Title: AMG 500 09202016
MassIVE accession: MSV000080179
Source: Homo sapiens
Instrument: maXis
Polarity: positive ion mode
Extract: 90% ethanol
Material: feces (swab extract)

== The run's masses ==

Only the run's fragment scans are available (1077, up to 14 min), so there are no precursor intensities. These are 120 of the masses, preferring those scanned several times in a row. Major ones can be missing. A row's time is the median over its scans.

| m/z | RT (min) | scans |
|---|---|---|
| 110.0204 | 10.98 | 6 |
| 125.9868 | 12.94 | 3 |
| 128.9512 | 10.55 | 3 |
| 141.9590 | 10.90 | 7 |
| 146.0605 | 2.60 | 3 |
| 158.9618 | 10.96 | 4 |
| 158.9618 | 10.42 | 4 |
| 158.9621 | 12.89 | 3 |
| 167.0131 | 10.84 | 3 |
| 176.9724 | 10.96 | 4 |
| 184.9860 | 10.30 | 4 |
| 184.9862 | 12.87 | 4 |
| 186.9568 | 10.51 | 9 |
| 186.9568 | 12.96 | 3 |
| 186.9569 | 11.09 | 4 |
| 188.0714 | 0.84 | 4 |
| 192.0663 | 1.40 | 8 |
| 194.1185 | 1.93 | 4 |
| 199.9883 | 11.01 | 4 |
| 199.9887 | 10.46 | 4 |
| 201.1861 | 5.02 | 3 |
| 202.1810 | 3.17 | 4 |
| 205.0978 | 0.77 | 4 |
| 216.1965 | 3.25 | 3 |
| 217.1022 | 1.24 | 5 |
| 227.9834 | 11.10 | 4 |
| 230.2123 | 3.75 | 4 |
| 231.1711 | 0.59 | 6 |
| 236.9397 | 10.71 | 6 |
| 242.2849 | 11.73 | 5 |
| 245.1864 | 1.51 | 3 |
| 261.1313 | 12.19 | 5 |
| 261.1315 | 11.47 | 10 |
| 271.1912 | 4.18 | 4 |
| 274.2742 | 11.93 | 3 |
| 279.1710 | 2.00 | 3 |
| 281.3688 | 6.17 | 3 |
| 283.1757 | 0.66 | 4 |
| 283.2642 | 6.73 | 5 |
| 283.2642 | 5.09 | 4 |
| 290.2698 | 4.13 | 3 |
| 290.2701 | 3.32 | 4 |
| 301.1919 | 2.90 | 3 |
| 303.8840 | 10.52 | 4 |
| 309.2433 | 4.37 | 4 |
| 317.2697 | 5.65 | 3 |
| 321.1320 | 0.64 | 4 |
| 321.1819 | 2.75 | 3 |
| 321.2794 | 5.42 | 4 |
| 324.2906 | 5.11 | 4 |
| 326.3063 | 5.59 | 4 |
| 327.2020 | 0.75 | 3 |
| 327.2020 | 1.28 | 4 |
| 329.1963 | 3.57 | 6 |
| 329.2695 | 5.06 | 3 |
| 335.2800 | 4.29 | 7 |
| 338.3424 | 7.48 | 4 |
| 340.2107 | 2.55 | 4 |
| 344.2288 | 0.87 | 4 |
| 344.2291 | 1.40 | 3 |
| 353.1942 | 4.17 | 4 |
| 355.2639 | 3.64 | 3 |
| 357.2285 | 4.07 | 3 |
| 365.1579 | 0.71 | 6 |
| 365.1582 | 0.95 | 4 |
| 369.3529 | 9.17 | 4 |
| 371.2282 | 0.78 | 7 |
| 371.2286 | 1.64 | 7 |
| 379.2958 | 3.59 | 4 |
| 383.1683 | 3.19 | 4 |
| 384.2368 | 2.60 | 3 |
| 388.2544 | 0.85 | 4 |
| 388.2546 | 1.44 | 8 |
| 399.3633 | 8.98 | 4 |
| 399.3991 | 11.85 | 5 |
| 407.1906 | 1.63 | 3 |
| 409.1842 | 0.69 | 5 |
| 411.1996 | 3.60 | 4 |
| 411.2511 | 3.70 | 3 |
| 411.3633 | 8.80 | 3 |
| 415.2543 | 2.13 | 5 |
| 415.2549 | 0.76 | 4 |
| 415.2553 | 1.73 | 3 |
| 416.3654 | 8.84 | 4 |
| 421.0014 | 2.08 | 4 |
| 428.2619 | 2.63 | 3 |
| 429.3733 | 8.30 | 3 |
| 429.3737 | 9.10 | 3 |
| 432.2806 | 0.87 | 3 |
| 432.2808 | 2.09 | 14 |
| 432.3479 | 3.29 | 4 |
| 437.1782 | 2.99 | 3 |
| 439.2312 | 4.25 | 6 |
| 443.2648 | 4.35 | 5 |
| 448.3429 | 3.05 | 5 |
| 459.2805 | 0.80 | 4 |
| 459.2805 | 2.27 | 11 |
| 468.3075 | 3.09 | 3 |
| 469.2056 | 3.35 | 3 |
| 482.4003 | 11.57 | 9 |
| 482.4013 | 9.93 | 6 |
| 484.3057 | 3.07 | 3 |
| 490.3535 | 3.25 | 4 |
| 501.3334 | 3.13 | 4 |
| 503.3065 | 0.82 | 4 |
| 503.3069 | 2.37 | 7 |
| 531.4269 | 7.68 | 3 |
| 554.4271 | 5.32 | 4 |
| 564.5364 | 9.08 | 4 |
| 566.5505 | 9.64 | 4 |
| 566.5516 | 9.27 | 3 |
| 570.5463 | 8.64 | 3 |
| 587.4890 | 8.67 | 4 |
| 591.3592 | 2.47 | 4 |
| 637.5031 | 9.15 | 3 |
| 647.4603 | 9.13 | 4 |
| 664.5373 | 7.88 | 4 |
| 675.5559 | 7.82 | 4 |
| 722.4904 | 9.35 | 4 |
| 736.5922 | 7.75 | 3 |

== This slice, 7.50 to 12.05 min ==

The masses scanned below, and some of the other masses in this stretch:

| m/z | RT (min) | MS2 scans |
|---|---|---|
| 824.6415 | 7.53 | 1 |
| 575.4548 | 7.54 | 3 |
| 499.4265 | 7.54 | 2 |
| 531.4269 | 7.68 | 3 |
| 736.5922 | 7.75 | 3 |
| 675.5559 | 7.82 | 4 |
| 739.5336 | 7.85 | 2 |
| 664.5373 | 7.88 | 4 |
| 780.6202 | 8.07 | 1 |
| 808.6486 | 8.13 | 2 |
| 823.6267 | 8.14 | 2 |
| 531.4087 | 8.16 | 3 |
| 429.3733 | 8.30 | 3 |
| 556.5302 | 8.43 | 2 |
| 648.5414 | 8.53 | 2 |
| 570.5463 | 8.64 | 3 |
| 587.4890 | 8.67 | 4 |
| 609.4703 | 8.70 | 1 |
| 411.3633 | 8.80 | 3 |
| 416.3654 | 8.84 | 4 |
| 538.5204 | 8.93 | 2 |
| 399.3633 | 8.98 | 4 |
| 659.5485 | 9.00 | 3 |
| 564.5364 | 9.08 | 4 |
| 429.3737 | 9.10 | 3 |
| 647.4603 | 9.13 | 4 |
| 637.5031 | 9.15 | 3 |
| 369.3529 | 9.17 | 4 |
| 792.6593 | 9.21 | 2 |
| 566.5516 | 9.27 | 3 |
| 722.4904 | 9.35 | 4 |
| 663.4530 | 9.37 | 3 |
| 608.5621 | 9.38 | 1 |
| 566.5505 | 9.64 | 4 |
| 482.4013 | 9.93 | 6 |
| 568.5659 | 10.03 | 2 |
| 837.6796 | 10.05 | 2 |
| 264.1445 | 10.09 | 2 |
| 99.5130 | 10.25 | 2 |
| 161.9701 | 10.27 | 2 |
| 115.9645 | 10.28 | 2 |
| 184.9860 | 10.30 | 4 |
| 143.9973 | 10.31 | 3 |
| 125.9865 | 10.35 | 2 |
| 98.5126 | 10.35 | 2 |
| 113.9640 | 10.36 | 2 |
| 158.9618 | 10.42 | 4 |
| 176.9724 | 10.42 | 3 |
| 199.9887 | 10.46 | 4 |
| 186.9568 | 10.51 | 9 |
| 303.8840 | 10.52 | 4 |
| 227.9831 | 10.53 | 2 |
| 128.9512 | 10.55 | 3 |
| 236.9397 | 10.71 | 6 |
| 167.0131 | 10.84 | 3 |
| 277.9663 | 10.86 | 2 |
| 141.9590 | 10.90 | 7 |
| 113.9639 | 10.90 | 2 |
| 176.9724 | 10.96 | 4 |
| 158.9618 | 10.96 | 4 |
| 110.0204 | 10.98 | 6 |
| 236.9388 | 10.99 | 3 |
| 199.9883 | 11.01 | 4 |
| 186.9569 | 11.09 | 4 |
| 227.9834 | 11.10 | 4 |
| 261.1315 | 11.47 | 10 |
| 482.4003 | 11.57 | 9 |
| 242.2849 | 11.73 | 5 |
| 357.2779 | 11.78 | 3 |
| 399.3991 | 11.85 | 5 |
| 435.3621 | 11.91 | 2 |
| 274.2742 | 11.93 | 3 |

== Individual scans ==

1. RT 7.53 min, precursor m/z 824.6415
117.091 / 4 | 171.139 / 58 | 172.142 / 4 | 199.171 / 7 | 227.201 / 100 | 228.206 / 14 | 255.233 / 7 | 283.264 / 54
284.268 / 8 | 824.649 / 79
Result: C44H90NO12+; most likely C44H86O12 as [M+NH4]+. No structure assigned. Estimated probability 0.78.
Fragment ions:
- m/z 171.139 C10H19O2+
- m/z 199.171 C12H23O2+
- m/z 227.201 C14H27O2+
- m/z 255.233 C16H31O2+
- m/z 283.264 C18H35O2+
- m/z 824.649 precursor
Structure candidates for C44H86O12 [M+NH4]+, most likely first:
- 0.19 CCCCCCCCCCCCCC(=O)OCCOCCOCCOCCOCCOCCOCCOCCOCCOC(=O)CCCCCCCCCCC (in silico)
- 0.81 something else

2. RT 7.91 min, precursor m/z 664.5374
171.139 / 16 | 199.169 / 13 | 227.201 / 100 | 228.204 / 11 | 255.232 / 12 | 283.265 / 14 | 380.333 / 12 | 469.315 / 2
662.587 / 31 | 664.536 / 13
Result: [M+NH4]+ of C36H70O9; a weak lead is CCCCCCCCCCCCCCCC(=O)OCCOCCOCCOCCOCCOCCOC(=O)CCCCCCC or something close to it. Estimated probability 0.52.
Fragment ions:
- m/z 171.139 C10H19O2+
- m/z 199.169 C12H23O2+
- m/z 227.201 C14H27O2+
- m/z 255.232 C16H31O2+
- m/z 283.265 C18H35O2+
- m/z 664.536 precursor
Structure candidates for C36H70O9 [M+NH4]+, most likely first:
- 0.29 CCCCCCCCCCCCCCCC(=O)OCCOCCOCCOCCOCCOCCOC(=O)CCCCCCC
- 0.28 CCCCCCCCCCCC(=O)OCCOCCOCCOCCOCCOCCOC(=O)CCCCCCCCCCC
- 0.04 CCCCCCCCCCCCCC(=O)OCCOCCOCCOCCOCCOCCOC(=O)CCCCCCCCC (in silico)
- 0.39 something else

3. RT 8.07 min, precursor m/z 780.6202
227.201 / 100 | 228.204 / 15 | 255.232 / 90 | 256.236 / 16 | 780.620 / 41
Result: C42H86NO11+; most likely C42H82O11 as [M+NH4]+. No structure assigned. Estimated probability 0.95.
Fragment ions:
- m/z 227.201 C14H27O2+
- m/z 255.232 C16H31O2+
- m/z 780.620 precursor
Structure candidates for C42H82O11 [M+NH4]+, most likely first:
- 0.21 CCCCCCCCCCCCCC(=O)OCCOCCOCCOCCOCCOCCOCCOCCOC(=O)CCCCCCCCCCC (in silico)
- 0.79 something else

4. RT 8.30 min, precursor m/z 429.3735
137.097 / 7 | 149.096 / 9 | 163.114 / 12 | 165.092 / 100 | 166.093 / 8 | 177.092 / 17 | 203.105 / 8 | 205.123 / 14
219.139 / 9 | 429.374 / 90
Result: Ion formula C29H49O2+; adduct and structure open. A better scan would help confirm this. Estimated probability 0.96.
Fragment ions:
- m/z 137.097 C9H13O+
- m/z 165.092 C10H13O2+
- m/z 177.092 C11H13O2+
- m/z 205.123 C13H17O2+
- m/z 219.139 C14H19O2+
- m/z 429.374 precursor

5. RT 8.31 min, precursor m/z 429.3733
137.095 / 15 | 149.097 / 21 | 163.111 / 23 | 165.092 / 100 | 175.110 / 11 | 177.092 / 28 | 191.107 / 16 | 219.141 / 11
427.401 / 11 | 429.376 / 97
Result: Ion formula C29H49O2+; adduct and structure open. A better scan would help confirm this. Estimated probability 0.96.
Fragment ions:
- m/z 149.097 C10H13O+
- m/z 163.111 C11H15O+
- m/z 165.092 C10H13O2+
- m/z 177.092 C11H13O2+
- m/z 191.107 C12H15O2+
- m/z 429.376 precursor

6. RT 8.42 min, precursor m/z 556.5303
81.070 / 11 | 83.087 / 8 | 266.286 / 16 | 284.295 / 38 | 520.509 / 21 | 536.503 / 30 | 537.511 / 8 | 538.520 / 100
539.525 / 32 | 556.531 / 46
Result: C34H70NO4+; most likely C34H69NO4 as [M+H]+. No structure assigned. Estimated probability 0.97.
Fragment ions:
- m/z 81.070 C6H9+
- m/z 83.087 C6H11+
- m/z 266.286 C18H36N+
- m/z 284.295 C18H38NO+
- m/z 520.509 C34H66NO2+
- m/z 538.520 C34H68NO3+
- m/z 556.531 precursor

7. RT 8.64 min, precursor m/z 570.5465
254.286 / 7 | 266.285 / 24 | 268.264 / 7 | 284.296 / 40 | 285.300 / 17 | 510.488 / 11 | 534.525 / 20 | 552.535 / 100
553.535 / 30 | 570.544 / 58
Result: A weak lead: Cer 35:0;O3, C35H71NO4, [M+H]+. Estimated probability 0.51.
Fragment ions:
- m/z 254.286 C17H36N+
- m/z 266.285 C18H36N+
- m/z 268.264 C17H34NO+
- m/z 284.296 C18H38NO+
- m/z 510.488 C32H64NO3+
- m/z 534.525 C35H68NO2+
- m/z 552.535 C35H70NO3+
- m/z 570.544 precursor

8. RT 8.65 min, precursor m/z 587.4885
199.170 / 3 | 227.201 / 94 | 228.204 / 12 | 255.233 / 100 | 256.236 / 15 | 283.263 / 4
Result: Best ion formula, uncertain: C34H67O7+. Estimated probability 0.90.
Fragment ions:
- m/z 227.201 C14H27O2+
- m/z 255.233 C16H31O2+

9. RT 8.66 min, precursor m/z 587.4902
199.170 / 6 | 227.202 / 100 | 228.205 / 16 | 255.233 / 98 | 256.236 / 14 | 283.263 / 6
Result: Best ion formula, uncertain: C34H67O7+. Estimated probability 0.90.
Fragment ions:
- m/z 199.170 C12H23O2+
- m/z 227.202 C14H27O2+
- m/z 255.233 C16H31O2+
- m/z 283.263 C18H35O2+

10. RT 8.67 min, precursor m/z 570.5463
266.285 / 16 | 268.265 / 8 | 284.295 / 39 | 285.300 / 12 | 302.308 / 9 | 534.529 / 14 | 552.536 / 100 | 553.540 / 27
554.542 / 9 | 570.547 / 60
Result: A weak lead: Cer 35:0;O3, C35H71NO4, [M+H]+. Estimated probability 0.52.
Fragment ions:
- m/z 266.285 C18H36N+
- m/z 268.265 C17H34NO+
- m/z 284.295 C18H38NO+
- m/z 302.308 C18H40NO2+
- m/z 534.529 C35H68NO2+
- m/z 552.536 C35H70NO3+
- m/z 570.547 precursor

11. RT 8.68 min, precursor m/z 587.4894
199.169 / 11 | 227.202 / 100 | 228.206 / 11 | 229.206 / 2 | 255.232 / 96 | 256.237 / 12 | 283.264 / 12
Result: Best ion formula, uncertain: C34H67O7+. Estimated probability 0.90.
Fragment ions:
- m/z 199.169 C12H23O2+
- m/z 227.202 C14H27O2+
- m/z 255.232 C16H31O2+
- m/z 283.264 C18H35O2+

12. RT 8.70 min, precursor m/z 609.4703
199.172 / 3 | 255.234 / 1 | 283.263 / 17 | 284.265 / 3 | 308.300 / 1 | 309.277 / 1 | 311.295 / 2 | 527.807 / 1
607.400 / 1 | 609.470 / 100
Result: C34H66NaO7+; most likely C34H66O7 as [M+Na]+. No structure assigned. This ion alone may not settle the call. Estimated probability 0.83.
Fragment ions:
- m/z 255.234 C16H31O2+
- m/z 283.263 C18H35O2+
- m/z 309.277 C18H38NaO2+
- m/z 311.295 C20H39O2+
- m/z 609.470 precursor

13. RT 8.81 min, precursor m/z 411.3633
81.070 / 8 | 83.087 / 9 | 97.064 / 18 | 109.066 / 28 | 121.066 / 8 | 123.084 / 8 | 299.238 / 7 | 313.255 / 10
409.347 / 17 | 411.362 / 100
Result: Best ion formula, uncertain: C29H47O+. Estimated probability 0.74. Class: Steroids and steroid derivatives.
Fragment ions:
- m/z 81.070 C6H9+
- m/z 83.087 C6H11+
- m/z 97.064 C6H9O+
- m/z 109.066 C7H9O+
- m/z 121.066 C8H9O+
- m/z 299.238 C21H31O+
- m/z 313.255 C22H33O+
- m/z 411.362 precursor
Structure candidates for C29H46O [M+H]+, most likely first:
- 0.14 Stigmasta-4,22-dien-3-one, CCC(C=CC(C)C1CCC2C3CCC4=CC(=O)CCC4(C)C3CCC12C)C(C)C
- 0.10 CC(C)=C(C)CCC(C)C1CCC2C3C(C)CC4=CC(=O)CCC4(C)C3CCC12C
- 0.08 C=C(C)C(C)(C)CCC(C)C1CCC2C3CCC4=CC(=O)CCC4(C)C3CCC12C
- 0.05 C=C(CCC(C)C1CCC2C3CCC4=CC(=O)CCC4(C)C3CCC12C)C(C)(C)C
- 0.04 C=C(CCC(C)C1CCC2C3CCC4=CC(=O)CCC4(C)C3CCC12C)C(C)CC
- 0.59 something else

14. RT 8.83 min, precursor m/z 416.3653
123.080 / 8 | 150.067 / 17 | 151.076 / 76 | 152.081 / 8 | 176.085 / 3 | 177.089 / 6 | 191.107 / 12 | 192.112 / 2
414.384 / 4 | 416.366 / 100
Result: Candidate ion formulas, none certain: C24H51NO2P+, score 0.10.

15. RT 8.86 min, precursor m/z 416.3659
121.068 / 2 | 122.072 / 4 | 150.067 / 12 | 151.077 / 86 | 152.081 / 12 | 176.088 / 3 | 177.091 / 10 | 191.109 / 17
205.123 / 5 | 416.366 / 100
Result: Candidate ion formulas, none certain: C24H51NO2P+, score 0.09. By mass alone: 151.077 C9H11O2+.

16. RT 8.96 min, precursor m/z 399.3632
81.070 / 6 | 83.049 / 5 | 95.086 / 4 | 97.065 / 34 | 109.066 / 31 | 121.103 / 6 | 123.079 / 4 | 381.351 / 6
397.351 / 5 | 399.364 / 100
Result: [M+H]+ of C28H46O; best candidate, uncertain: campest-4-en-3-one, CC(C)C(C)CCC(C)C1CCC2C3CCC4=CC(=O)CCC4(C)C3CCC12C. Estimated probability 0.66.
Fragment ions:
- m/z 81.070 C6H9+
- m/z 83.049 C5H7O+
- m/z 95.086 C7H11+
- m/z 97.065 C6H9O+
- m/z 109.066 C7H9O+
- m/z 399.364 precursor
Structure candidates for C28H46O [M+H]+, most likely first:
- 0.66 campest-4-en-3-one, CC(C)C(C)CCC(C)C1CCC2C3CCC4=CC(=O)CCC4(C)C3CCC12C
- 0.03 CCC(C)CCCC(C)C1CCC2C3CCC4=CC(=O)CCC4(C)C3CCC12C
- 0.31 something else

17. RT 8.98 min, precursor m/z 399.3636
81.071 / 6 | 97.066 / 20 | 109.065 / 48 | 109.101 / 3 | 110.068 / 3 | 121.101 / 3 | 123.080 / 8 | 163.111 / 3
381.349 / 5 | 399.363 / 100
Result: C28H47O+; most likely C28H46O as [M+H]+. No structure assigned. A better scan would help confirm this. Estimated probability 0.76.
Fragment ions:
- m/z 109.065 C7H9O+
- m/z 109.101 C8H13+
- m/z 121.101 C9H13+
- m/z 123.080 C8H11O+
- m/z 399.363 precursor
Structure candidates for C28H46O [M+H]+, most likely first:
- 0.28 CCC(C)CCCC(C)C1CCC2C3CCC4=CC(=O)CCC4(C)C3CCC12C
- 0.07 campest-4-en-3-one, CC(C)C(C)CCC(C)C1CCC2C3CCC4=CC(=O)CCC4(C)C3CCC12C
- 0.06 CC(C)CCCC(C)C1CCC2C3C(C)CC4=CC(=O)CCC4(C)C3CCC12C
- 0.06 CCC(CCCC(C)C)C1CCC2C3CCC4=CC(=O)CCC4(C)C3CCC12C
- 0.53 something else

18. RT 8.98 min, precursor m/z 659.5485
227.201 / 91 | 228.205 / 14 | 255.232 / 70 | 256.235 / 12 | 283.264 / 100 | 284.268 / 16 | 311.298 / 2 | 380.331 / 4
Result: [M+H]+ of C38H74O8; probably CCCCCCCCCCCCCCCC(=O)OCCOCCOCCOCCOCCOC(=O)CCCCCCCCCCC or a near isomer. Estimated probability 0.72.
Fragment ions:
- m/z 227.201 C14H27O2+
- m/z 255.232 C16H31O2+
- m/z 283.264 C18H35O2+

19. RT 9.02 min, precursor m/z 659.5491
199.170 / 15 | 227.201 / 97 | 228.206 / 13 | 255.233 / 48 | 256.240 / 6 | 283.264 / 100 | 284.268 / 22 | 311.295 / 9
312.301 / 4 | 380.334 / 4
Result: [M+H]+ of C38H74O8; probably CCCCCCCCCCCCCCCC(=O)OCCOCCOCCOCCOCCOC(=O)CCCCCCCCCCC or a near isomer. Estimated probability 0.72.
Fragment ions:
- m/z 199.170 C12H23O2+
- m/z 227.201 C14H27O2+
- m/z 255.233 C16H31O2+
- m/z 283.264 C18H35O2+
- m/z 311.295 C20H39O2+

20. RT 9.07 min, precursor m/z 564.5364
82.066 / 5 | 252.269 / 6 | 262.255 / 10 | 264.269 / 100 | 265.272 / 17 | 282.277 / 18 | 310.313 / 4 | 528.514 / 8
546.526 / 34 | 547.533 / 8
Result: A weak lead: Cer 36:2;O2, C36H69NO3, [M+H]+. Estimated probability 0.57.
Fragment ions:
- m/z 82.066 C5H8N+
- m/z 252.269 C17H34N+
- m/z 262.255 C18H32N+
- m/z 264.269 C18H34N+
- m/z 528.514 C36H66NO+
- m/z 546.526 C36H68NO2+

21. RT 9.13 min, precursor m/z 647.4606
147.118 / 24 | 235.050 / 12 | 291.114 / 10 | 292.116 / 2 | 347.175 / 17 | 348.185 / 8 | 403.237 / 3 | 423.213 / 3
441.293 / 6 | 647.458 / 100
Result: Ion formula C42H64O3P+; adduct and structure open. A better scan would help confirm this.

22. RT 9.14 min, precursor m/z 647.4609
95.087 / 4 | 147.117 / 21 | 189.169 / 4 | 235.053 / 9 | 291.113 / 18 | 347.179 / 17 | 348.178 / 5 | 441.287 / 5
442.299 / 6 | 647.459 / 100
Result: Ion formula C42H64O3P+; adduct and structure open. A better scan would help confirm this.

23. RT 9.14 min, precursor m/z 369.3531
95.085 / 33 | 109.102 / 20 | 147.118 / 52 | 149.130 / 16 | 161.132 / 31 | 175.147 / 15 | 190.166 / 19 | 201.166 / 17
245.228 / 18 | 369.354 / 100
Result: Ion formula C27H45+; adduct and structure open.

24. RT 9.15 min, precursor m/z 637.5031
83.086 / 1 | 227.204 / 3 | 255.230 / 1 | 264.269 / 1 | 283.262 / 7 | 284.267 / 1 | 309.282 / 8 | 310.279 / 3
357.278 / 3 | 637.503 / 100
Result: By mass alone: 83.086 C6H11+.

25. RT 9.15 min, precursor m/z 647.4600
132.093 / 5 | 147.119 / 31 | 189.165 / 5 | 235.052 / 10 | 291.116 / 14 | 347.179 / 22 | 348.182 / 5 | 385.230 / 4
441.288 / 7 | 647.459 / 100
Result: C42H64O3P+; most likely C42H63O3P as [M+H]+. No structure assigned. A better scan would help confirm this. Estimated probability 0.90.
Fragment ions:
- m/z 132.093 C10H12+•
- m/z 189.165 C14H21+
- m/z 235.052 C12H12O3P+
- m/z 291.116 C16H20O3P+
- m/z 647.459 precursor

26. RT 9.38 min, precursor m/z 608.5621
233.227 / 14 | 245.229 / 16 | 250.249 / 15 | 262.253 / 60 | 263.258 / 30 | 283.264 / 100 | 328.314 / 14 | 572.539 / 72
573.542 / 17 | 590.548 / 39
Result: A weak lead: Cer 38:2;O3, C38H73NO4, [M+H]+.

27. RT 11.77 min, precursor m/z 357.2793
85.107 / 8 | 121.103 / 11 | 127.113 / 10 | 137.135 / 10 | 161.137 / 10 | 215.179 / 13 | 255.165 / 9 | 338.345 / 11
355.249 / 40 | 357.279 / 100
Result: Unknown.

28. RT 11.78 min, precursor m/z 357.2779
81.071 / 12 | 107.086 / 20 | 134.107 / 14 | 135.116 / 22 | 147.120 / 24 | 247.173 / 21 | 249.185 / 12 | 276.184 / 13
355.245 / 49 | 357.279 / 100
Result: Ion formula C24H37O2+; adduct and structure open. A better scan would help confirm this.

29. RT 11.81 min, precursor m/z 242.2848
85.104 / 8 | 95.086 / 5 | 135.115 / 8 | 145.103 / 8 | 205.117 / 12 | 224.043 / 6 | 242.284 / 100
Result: Best ion formula, uncertain: C16H36N+.

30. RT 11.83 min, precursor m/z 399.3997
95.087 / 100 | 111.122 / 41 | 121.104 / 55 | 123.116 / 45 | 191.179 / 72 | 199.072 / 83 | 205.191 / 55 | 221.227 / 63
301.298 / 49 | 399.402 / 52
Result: Ion formula C29H51+; adduct and structure open. A better scan would help confirm this. Much of the strong signal is not assigned to this ion.

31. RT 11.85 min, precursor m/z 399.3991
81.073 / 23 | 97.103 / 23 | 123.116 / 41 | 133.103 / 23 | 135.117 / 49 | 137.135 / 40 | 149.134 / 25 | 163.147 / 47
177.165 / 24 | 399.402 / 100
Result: Ion formula C29H51+; adduct and structure open. A better scan would help confirm this.

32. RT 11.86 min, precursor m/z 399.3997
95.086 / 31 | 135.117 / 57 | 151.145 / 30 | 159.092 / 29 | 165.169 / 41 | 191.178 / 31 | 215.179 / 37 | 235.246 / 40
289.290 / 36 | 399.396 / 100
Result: Ion formula C29H51+; adduct and structure open. A better scan would help confirm this.

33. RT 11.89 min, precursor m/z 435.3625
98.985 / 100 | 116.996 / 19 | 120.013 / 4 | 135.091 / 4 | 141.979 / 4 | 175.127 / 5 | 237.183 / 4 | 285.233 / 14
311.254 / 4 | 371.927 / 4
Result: [M+H]+ of C24H51O4P; best candidate, uncertain: Tris(2-ethylhexyl)phosphate, CCCCC(CC)COP(=O)(OCC(CC)CCCC)OCC(CC)CCCC. Estimated probability 0.57. Class: Organic phosphoric acids and derivatives. A better scan would help confirm this.
Fragment ions:
- m/z 98.985 H4O4P+
Structure candidates for C24H51O4P [M+H]+, most likely first:
- 0.57 Tris(2-ethylhexyl)phosphate, CCCCC(CC)COP(=O)(OCC(CC)CCCC)OCC(CC)CCCC
- 0.03 trioctyl phosphate, CCCCCCCCOP(=O)(OCCCCCCCC)OCCCCCCCC
- 0.03 didodecyl hydrogen phosphate, CCCCCCCCCCCCOP(=O)(O)OCCCCCCCCCCCC
- 0.37 something else

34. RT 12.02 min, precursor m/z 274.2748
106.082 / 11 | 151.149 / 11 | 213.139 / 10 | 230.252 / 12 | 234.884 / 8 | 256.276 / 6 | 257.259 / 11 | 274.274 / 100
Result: Best ion formula, uncertain: C16H36NO2+.

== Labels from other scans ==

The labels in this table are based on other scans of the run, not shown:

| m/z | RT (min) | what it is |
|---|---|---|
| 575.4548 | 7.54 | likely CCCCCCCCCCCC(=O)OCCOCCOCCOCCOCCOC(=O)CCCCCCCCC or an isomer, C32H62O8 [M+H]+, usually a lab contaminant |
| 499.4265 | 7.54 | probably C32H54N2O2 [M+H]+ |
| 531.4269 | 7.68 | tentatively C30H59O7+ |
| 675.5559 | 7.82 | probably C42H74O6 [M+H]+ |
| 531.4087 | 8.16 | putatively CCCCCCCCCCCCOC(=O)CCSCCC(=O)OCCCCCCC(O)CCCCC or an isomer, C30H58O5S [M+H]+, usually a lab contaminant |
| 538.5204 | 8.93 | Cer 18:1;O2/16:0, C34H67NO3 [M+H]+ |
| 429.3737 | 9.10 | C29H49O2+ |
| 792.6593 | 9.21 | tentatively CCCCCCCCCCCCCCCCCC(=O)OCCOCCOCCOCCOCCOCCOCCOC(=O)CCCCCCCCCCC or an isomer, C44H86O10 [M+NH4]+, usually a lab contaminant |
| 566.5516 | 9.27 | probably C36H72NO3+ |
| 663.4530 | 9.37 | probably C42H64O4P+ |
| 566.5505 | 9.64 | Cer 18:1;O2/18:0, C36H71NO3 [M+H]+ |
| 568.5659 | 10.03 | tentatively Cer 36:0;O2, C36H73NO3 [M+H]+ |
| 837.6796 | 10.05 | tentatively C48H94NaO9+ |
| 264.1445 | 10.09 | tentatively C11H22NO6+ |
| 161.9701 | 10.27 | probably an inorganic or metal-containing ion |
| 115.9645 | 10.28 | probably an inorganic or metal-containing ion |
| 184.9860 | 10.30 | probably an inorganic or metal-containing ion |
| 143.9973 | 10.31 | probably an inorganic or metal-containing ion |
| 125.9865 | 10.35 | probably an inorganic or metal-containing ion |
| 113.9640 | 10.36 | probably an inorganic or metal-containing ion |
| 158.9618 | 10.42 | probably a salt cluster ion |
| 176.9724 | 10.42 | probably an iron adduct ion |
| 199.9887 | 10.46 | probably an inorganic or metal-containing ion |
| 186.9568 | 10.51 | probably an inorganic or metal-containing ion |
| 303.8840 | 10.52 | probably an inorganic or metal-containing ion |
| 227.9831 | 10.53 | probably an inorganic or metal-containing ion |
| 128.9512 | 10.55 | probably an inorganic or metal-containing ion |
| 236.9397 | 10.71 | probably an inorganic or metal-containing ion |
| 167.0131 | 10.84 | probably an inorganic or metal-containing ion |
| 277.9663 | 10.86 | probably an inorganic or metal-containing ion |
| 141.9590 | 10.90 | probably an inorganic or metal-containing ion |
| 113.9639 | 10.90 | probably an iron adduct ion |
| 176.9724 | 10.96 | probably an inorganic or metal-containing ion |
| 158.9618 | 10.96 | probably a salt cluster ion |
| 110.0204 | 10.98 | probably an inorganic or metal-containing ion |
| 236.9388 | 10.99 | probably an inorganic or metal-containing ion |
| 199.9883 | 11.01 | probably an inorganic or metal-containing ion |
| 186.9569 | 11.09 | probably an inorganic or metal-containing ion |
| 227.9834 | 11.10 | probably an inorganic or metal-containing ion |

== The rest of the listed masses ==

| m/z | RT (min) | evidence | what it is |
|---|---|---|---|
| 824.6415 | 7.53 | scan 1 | probably C44H86O12 [M+NH4]+ |
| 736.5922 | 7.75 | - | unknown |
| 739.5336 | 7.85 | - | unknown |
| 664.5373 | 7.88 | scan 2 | tentatively CCCCCCCCCCCCCCCC(=O)OCCOCCOCCOCCOCCOCCOC(=O)CCCCCCC or an isomer, C36H70O9 [M+NH4]+, usually a lab contaminant |
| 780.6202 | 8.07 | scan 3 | probably C42H82O11 [M+NH4]+ |
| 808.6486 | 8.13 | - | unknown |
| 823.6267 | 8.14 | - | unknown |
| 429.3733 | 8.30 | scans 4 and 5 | probably C29H49O2+ |
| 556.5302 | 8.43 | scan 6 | probably C34H69NO4 [M+H]+ |
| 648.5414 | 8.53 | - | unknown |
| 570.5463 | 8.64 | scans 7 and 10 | tentatively Cer 35:0;O3, C35H71NO4 [M+H]+ |
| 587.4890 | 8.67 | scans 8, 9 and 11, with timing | probably [M+H]+ of the molecule that gives 609.4703 (C34H66O7) |
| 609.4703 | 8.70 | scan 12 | probably C34H66O7 [M+Na]+ |
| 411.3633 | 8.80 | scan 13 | tentatively C29H47O+ |
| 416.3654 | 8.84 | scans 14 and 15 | unknown |
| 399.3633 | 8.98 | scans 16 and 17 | tentatively campest-4-en-3-one, C28H46O [M+H]+ |
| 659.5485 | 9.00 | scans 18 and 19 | likely CCCCCCCCCCCCCCCC(=O)OCCOCCOCCOCCOCCOC(=O)CCCCCCCCCCC or an isomer, C38H74O8 [M+H]+, usually a lab contaminant |
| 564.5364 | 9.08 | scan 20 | tentatively Cer 36:2;O2, C36H69NO3 [M+H]+ |
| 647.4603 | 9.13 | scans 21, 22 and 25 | probably C42H63O3P [M+H]+ |
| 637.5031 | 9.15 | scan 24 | unknown |
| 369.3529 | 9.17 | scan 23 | probably C27H45+ |
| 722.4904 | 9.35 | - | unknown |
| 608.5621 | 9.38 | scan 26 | tentatively Cer 38:2;O3, C38H73NO4 [M+H]+ |
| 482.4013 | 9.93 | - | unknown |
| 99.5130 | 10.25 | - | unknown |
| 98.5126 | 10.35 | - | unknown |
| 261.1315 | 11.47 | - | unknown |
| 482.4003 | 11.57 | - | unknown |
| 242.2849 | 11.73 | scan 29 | tentatively C16H36N+ |
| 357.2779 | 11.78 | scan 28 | probably C24H37O2+ |
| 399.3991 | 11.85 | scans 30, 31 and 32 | probably C29H51+ (the spectrum may be mixed) |
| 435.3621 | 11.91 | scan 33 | tentatively Tris(2-ethylhexyl)phosphate, C24H51O4P [M+H]+, usually a lab contaminant |
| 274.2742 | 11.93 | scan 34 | tentatively C16H36NO2+ |

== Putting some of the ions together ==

- At 8.70 min, 2 masses probably come from one molecule, C34H66O7: 609.4703 [M+Na]+ and 587.4890 [M+H]+.